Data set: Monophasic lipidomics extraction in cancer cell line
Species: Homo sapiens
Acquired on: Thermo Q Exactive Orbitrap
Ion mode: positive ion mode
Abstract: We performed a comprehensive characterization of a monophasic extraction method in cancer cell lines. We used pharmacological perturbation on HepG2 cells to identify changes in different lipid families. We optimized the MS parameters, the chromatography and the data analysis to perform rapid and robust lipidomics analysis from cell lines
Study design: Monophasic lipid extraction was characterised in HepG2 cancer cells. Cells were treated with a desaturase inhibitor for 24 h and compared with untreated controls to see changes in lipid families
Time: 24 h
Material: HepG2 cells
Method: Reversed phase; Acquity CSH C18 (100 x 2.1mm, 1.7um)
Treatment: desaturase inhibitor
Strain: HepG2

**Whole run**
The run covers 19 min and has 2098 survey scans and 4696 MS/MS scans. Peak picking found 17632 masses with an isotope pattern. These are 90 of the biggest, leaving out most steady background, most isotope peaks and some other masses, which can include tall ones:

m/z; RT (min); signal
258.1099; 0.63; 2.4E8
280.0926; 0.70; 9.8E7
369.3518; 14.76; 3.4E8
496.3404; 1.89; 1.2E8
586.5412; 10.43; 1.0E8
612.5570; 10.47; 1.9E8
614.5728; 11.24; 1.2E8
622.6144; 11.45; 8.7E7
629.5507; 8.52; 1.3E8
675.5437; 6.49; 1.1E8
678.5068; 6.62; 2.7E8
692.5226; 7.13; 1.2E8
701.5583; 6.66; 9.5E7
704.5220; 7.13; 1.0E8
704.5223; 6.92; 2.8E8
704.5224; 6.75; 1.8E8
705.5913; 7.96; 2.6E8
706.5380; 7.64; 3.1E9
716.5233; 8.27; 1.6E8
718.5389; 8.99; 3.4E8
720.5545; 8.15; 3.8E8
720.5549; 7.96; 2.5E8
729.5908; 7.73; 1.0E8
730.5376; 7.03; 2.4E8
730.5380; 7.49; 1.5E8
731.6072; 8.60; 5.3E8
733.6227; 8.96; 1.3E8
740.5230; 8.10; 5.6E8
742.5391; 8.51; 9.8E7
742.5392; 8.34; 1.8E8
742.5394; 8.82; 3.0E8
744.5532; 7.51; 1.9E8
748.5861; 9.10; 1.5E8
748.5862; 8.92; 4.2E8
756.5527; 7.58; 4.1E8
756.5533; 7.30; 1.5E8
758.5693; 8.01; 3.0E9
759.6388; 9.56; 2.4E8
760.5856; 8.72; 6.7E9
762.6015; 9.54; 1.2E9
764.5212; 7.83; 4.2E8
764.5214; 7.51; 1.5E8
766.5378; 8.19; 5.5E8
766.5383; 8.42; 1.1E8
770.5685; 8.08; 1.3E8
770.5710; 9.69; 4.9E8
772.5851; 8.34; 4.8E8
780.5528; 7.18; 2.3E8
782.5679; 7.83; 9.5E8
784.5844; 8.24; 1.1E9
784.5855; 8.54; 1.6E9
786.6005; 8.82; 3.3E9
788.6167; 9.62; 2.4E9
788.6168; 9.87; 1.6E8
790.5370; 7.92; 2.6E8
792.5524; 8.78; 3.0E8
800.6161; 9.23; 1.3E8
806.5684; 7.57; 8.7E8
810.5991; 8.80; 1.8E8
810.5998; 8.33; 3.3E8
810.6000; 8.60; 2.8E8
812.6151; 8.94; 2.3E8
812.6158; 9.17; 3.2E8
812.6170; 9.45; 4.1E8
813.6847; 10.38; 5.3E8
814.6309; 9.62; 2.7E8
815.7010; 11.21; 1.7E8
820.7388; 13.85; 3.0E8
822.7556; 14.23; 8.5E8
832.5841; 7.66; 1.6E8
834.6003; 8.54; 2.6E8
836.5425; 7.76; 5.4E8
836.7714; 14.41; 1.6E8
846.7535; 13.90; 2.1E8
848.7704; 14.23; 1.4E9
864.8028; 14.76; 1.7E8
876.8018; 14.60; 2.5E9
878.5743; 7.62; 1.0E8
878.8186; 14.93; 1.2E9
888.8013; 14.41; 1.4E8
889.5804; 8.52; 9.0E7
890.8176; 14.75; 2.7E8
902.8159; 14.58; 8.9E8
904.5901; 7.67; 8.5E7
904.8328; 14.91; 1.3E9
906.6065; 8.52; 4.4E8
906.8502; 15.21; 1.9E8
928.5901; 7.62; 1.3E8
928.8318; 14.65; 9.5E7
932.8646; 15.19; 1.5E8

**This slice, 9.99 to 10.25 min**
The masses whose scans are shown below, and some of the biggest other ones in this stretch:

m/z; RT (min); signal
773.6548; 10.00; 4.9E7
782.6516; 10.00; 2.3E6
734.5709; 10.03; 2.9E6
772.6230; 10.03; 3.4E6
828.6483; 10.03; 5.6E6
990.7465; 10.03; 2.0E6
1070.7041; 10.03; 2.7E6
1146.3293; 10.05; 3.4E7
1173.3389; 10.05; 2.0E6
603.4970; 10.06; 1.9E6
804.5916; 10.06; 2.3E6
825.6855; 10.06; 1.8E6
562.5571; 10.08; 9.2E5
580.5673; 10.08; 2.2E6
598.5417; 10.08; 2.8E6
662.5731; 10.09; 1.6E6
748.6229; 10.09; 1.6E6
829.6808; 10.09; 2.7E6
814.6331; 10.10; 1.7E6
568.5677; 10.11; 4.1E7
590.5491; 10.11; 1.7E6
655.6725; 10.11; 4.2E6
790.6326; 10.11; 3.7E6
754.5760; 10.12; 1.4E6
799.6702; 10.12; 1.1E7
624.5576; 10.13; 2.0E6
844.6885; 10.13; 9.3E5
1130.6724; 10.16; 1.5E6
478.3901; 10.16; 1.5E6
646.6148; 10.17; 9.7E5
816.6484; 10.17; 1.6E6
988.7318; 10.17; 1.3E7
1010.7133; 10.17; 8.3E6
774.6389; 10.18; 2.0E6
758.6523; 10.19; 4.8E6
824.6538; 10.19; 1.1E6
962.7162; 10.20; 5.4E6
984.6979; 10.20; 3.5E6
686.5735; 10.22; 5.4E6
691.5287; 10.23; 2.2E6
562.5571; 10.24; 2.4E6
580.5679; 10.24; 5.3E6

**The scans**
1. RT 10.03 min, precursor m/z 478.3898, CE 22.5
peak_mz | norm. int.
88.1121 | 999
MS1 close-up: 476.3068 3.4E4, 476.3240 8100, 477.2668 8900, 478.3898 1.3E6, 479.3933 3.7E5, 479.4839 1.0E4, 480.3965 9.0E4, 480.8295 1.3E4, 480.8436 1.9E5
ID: The ion is C29H52NO4+.
Peak formulas, by exact mass:
  88.1121: C5H14N+

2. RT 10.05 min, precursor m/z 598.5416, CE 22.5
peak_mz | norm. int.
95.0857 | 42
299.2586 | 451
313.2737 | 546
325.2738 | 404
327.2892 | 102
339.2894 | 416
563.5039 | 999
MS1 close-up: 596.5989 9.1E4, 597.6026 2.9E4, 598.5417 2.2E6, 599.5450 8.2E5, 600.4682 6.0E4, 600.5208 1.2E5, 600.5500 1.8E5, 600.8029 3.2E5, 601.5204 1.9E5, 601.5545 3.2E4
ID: diacylglycerol; DG 33:1; C36H68O5; [M+NH4]+.
Peak formulas, by exact mass:
  95.0857: C7H11+
  299.2586: C18H35O3+
  313.2737: C19H37O3+
  325.2738: C20H37O3+
  327.2892: C20H39O3+
  339.2894: C21H39O3+
  563.5039: C36H67O4+ (loss of H2O + NH3)

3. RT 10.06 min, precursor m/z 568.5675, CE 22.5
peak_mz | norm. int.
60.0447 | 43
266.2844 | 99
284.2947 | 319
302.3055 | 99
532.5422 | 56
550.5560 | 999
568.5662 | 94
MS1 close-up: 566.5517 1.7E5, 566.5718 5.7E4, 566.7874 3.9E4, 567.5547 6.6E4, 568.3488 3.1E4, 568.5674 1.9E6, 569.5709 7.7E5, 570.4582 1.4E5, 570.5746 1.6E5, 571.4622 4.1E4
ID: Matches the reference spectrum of Cer 36:0;O2: C36H73NO3, ion [M+H]+. Compound class: ceramide.
Peak formulas, by exact mass:
  60.0447: C2H6NO+
  266.2844: C18H36N+
  284.2947: C18H38NO+
  302.3055: C18H40NO2+
  550.5560: C36H72NO2+ (loss of H2O)
  568.5662: C36H74NO3+ (precursor)

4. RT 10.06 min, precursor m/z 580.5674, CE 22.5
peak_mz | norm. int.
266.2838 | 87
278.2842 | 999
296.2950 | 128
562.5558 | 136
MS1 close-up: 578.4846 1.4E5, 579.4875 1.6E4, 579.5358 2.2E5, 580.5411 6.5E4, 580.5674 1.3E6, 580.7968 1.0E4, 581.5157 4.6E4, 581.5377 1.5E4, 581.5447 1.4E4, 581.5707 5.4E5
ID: Tentatively the lipid Cer 37:1;O2 (C37H73NO3, [M+H]+).
Peak formulas, by exact mass:
  266.2838: C18H36N+
  278.2842: C19H36N+
  296.2950: C19H38NO+
  562.5558: C37H72NO2+ (loss of H2O)

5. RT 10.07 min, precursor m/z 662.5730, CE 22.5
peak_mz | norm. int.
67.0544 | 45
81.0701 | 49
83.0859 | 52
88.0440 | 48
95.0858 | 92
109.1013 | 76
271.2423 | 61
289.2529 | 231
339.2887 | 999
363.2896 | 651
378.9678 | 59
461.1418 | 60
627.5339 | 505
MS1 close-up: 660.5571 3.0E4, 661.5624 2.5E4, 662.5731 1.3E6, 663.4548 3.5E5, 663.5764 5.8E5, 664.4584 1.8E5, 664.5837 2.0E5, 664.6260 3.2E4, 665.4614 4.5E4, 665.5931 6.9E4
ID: Fragments are those of a diacylglycerol. Mass fits DG 18:1_20:3, C41H72O5, as [M+NH4]+.
Peak formulas, by exact mass:
  67.0544: C5H7+
  81.0701: C6H9+
  83.0859: C6H11+
  95.0858: C7H11+
  109.1013: C8H13+
  271.2423: C20H31+
  289.2529: C20H33O+
  339.2887: C21H39O3+
  363.2896: C23H39O3+
  627.5339: C41H71O4+ (loss of H2O + NH3)

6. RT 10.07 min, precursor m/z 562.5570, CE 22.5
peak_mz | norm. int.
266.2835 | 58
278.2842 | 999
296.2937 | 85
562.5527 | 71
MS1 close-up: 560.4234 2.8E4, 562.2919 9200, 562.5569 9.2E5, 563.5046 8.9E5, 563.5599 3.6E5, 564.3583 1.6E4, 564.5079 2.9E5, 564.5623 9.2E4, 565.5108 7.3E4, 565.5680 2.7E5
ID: Elutes with scan 4, and the two masses fit one molecule, C37H73NO3, as [M+H]+ there and [M+H-H2O]+ here. The ion is then C37H72NO2+.
Peak formulas, by exact mass:
  266.2835: C18H36N+
  278.2842: C19H36N+
  296.2937: C19H38NO+
  562.5527: C37H72NO2+ (precursor)

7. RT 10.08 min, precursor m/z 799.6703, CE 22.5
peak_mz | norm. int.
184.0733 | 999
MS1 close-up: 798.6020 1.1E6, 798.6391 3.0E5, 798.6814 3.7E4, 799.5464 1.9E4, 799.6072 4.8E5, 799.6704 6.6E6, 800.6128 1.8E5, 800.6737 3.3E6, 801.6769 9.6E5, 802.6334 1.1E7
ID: [M+H]+ of SM 41:2;O2, C46H91N2O6P.
Peak formulas, by exact mass:
  184.0733: C5H15NO4P+

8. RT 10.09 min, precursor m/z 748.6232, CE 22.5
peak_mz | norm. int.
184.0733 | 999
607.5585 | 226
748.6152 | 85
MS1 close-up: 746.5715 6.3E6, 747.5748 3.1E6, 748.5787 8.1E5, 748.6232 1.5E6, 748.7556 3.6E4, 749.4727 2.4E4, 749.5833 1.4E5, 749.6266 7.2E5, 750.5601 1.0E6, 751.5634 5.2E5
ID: Lipid: PC O-34:0 (C42H86NO7P, [M+H]+).
Peak formulas, by exact mass:
  184.0733: C5H15NO4P+
  748.6152: C42H87NO7P+ (precursor)

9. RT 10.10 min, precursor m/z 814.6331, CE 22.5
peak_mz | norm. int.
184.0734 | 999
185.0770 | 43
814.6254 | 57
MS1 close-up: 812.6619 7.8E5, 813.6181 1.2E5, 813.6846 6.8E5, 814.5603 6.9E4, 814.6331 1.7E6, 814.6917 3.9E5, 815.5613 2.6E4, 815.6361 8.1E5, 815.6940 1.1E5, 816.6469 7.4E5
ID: PC 38:2, C46H88NO8P, [M+H]+; phosphatidylcholine by its class-specific fragments.
Peak formulas, by exact mass:
  184.0734: C5H15NO4P+
  814.6254: C46H89NO8P+ (precursor)

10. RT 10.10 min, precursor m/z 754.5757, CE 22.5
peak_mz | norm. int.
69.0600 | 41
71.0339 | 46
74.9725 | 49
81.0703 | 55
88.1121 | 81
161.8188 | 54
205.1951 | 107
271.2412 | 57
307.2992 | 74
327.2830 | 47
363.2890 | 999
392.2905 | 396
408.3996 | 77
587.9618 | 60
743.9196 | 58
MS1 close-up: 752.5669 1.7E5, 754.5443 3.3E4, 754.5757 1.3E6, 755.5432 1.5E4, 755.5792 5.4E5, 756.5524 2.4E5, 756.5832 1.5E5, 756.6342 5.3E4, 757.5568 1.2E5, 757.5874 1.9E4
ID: The ion is C43H81NO7P+. Class: Glycerophospholipids.
Peak formulas, by exact mass:
  81.0703: C6H9+
  88.1121: C5H14N+
  205.1951: C15H25+
  271.2412: C20H31+
  307.2992: C21H39O+
  363.2890: C23H39O3+
  392.2905: C20H43NO4P+

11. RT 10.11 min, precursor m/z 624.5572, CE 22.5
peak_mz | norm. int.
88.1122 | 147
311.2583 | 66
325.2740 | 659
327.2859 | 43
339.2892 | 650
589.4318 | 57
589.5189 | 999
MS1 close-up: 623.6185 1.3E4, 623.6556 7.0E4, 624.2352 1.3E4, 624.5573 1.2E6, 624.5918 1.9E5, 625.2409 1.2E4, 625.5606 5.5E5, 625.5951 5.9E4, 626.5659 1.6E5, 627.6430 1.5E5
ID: The ion is C38H74NO5+. Class: Glycerolipids.
Peak formulas, by exact mass:
  311.2583: C19H35O3+
  325.2740: C20H37O3+
  339.2892: C21H39O3+
  589.5189: C38H69O4+ (loss of H2O + NH3)

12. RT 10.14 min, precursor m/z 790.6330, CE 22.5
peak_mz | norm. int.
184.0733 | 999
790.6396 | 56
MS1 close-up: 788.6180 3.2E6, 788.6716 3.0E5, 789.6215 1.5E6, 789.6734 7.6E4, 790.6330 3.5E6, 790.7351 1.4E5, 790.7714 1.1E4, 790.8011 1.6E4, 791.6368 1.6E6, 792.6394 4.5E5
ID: The ion is C44H89NO8P+. Class: Glycerophospholipids.
Peak formulas, by exact mass:
  184.0733: C5H15NO4P+
  790.6396: C44H89NO8P+ (precursor)

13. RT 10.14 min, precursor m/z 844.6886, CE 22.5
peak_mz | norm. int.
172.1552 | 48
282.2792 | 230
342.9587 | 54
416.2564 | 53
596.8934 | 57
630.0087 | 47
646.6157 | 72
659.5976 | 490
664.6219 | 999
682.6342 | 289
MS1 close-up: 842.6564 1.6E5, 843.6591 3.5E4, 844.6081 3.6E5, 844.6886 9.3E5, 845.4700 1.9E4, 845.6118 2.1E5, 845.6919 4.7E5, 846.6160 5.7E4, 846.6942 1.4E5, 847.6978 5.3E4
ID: [M+H]+ of HexCer 42:1;O4, C48H93NO10.
Peak formulas, by exact mass:
  282.2792: C18H36NO+
  646.6157: C42H80NO3+ (loss of C6H14O7)
  664.6219: C42H82NO4+ (loss of C6H12O6)
  682.6342: C42H84NO5+ (loss of C6H10O5)

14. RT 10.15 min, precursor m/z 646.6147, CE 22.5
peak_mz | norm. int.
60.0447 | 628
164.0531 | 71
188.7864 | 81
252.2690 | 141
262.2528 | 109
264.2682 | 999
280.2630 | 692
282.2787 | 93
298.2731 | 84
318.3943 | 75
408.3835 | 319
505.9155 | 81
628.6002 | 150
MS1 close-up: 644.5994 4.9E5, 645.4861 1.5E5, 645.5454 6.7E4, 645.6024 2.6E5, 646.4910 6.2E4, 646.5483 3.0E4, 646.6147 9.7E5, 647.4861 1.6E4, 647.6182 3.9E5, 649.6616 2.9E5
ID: Fragments are those of a ceramide. Mass fits Cer 18:1;O2/24:2, C42H79NO3, as [M+H]+.
Peak formulas, by exact mass:
  60.0447: C2H6NO+
  252.2690: C17H34N+
  262.2528: C18H32N+
  264.2682: C18H34N+
  280.2630: C18H34NO+
  282.2787: C18H36NO+
  298.2731: C18H36NO2+
  408.3835: C26H50NO2+
  628.6002: C42H78NO2+ (loss of H2O)

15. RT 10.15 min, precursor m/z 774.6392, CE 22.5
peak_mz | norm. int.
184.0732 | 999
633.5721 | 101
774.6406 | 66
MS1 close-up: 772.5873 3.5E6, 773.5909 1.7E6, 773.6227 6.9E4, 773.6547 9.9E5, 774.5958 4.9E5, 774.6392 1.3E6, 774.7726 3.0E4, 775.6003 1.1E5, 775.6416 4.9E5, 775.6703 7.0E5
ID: Lipid: PC O-36:1 (C44H88NO7P, [M+H]+).
Peak formulas, by exact mass:
  184.0732: C5H15NO4P+
  774.6406: C44H89NO7P+ (precursor)

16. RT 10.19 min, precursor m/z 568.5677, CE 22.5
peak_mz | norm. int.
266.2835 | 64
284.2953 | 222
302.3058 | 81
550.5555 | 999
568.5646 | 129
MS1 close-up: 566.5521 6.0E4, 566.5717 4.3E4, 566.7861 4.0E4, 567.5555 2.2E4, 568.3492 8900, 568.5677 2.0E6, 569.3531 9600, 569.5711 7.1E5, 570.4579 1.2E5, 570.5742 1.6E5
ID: [M+H]+ of Cer 36:0;O2, C36H73NO3; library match, given at the level the spectrum supports. (ceramide).
Peak formulas, by exact mass:
  266.2835: C18H36N+
  284.2953: C18H38NO+
  302.3058: C18H40NO2+
  550.5555: C36H72NO2+ (loss of H2O)
  568.5646: C36H74NO3+ (precursor)

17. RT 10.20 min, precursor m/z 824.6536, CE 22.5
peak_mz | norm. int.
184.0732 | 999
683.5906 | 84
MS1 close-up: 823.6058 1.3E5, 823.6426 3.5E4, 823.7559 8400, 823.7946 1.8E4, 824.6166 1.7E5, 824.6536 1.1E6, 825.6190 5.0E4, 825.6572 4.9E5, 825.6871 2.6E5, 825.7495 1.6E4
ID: C48H91NO7P+; most likely C48H90NO7P as [M+H]+. No structure assigned. Class: Glycerophospholipids. This scan alone may not settle the call.
Peak formulas, by exact mass:
  184.0732: C5H15NO4P+

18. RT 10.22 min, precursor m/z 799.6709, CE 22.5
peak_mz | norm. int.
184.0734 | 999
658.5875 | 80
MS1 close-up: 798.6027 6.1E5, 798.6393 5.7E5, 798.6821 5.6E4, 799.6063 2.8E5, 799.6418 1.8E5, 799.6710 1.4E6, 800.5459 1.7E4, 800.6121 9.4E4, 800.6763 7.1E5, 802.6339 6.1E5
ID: SM 41:2;O2, C46H91N2O6P, [M+H]+; sphingomyelin by its class-specific fragments. Only the total of carbons and double bonds is known.
Peak formulas, by exact mass:
  184.0734: C5H15NO4P+
  658.5875: C39H81NO4P+ (loss of C7H11NO2)

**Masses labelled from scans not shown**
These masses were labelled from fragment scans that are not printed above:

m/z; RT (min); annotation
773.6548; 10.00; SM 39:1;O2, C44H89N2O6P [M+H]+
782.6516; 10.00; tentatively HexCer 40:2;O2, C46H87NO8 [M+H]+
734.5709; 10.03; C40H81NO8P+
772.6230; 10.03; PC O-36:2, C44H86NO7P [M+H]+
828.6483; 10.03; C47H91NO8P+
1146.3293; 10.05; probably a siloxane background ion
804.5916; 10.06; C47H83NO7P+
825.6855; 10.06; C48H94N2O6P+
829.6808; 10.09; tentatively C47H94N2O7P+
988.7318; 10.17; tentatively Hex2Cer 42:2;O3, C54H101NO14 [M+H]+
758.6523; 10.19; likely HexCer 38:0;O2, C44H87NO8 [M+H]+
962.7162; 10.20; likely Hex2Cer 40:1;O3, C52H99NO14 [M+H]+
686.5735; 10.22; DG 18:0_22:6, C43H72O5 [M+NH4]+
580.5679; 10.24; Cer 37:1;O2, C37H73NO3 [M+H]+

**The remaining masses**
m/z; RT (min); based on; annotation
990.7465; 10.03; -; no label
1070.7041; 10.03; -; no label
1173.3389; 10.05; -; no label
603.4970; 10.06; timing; probably [M+Na]+ of the molecule that gives 598.5417 (DG 33:1)
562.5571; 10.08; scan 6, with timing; probably [M+H-H2O]+ of the molecule that gives 580.5673 (tentatively Cer 37:1;O2)
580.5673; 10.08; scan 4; tentatively Cer 37:1;O2, C37H73NO3 [M+H]+
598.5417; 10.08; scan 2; DG 33:1, C36H68O5 [M+NH4]+
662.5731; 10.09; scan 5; DG 18:1_20:3, C41H72O5 [M+NH4]+
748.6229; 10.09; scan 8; PC O-34:0, C42H86NO7P [M+H]+
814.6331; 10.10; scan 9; PC 38:2, C46H88NO8P [M+H]+
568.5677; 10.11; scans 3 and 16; putatively Cer 36:0;O2, C36H73NO3 [M+H]+
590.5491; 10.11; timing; probably [M+Na]+ of the molecule that gives 568.5677 (putatively Cer 36:0;O2)
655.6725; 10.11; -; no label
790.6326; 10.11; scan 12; C44H89NO8P+
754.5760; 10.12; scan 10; C43H81NO7P+
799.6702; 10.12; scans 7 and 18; SM 41:2;O2, C46H91N2O6P [M+H]+
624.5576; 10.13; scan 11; C38H74NO5+
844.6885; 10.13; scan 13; HexCer 42:1;O4, C48H93NO10 [M+H]+
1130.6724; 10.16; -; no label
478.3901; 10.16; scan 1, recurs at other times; C29H52NO4+ (perhaps background, or a peak's tail)
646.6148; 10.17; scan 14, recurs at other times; Cer 18:1;O2/24:2, C42H79NO3 [M+H]+ (perhaps background, or a peak's tail)
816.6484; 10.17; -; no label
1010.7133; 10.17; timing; probably [M+Na]+ of the molecule that gives 988.7318 (tentatively Hex2Cer 42:2;O3)
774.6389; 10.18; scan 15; PC O-36:1, C44H88NO7P [M+H]+
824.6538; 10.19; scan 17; probably C48H90NO7P [M+H]+
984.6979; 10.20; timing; probably [M+Na]+ of the molecule that gives 962.7162 (likely Hex2Cer 40:1;O3)
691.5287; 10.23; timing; probably [M+Na]+ of the molecule that gives 686.5735 (DG 18:0_22:6)
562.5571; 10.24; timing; probably [M+H-H2O]+ of the molecule that gives 580.5679 (Cer 37:1;O2)

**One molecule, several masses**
- At 10.08 min, 2 masses probably come from one molecule, DG 33:1 (C36H68O5): 598.5417 [M+NH4]+ and 603.4970 [M+Na]+.
- At 10.08 min, 2 masses probably come from one molecule, tentatively Cer 37:1;O2 (C37H73NO3): 580.5673 [M+H]+ and 562.5571 [M+H-H2O]+.
- At 10.11 min, 2 masses probably come from one molecule, putatively Cer 36:0;O2 (C36H73NO3): 568.5677 [M+H]+ and 590.5491 [M+Na]+.
- At 10.17 min, 2 masses probably come from one molecule, tentatively Hex2Cer 42:2;O3 (C54H101NO14): 988.7318 [M+H]+ and 1010.7133 [M+Na]+.
- At 10.20 min, 2 masses probably come from one molecule, likely Hex2Cer 40:1;O3 (C52H99NO14): 962.7162 [M+H]+ and 984.6979 [M+Na]+.
- At 10.22 min, 2 masses probably come from one molecule, DG 18:0_22:6 (C43H72O5): 686.5735 [M+NH4]+ and 691.5287 [M+Na]+.
- At 10.24 min, 2 masses probably come from one molecule, Cer 37:1;O2 (C37H73NO3): 580.5679 [M+H]+ and 562.5571 [M+H-H2O]+.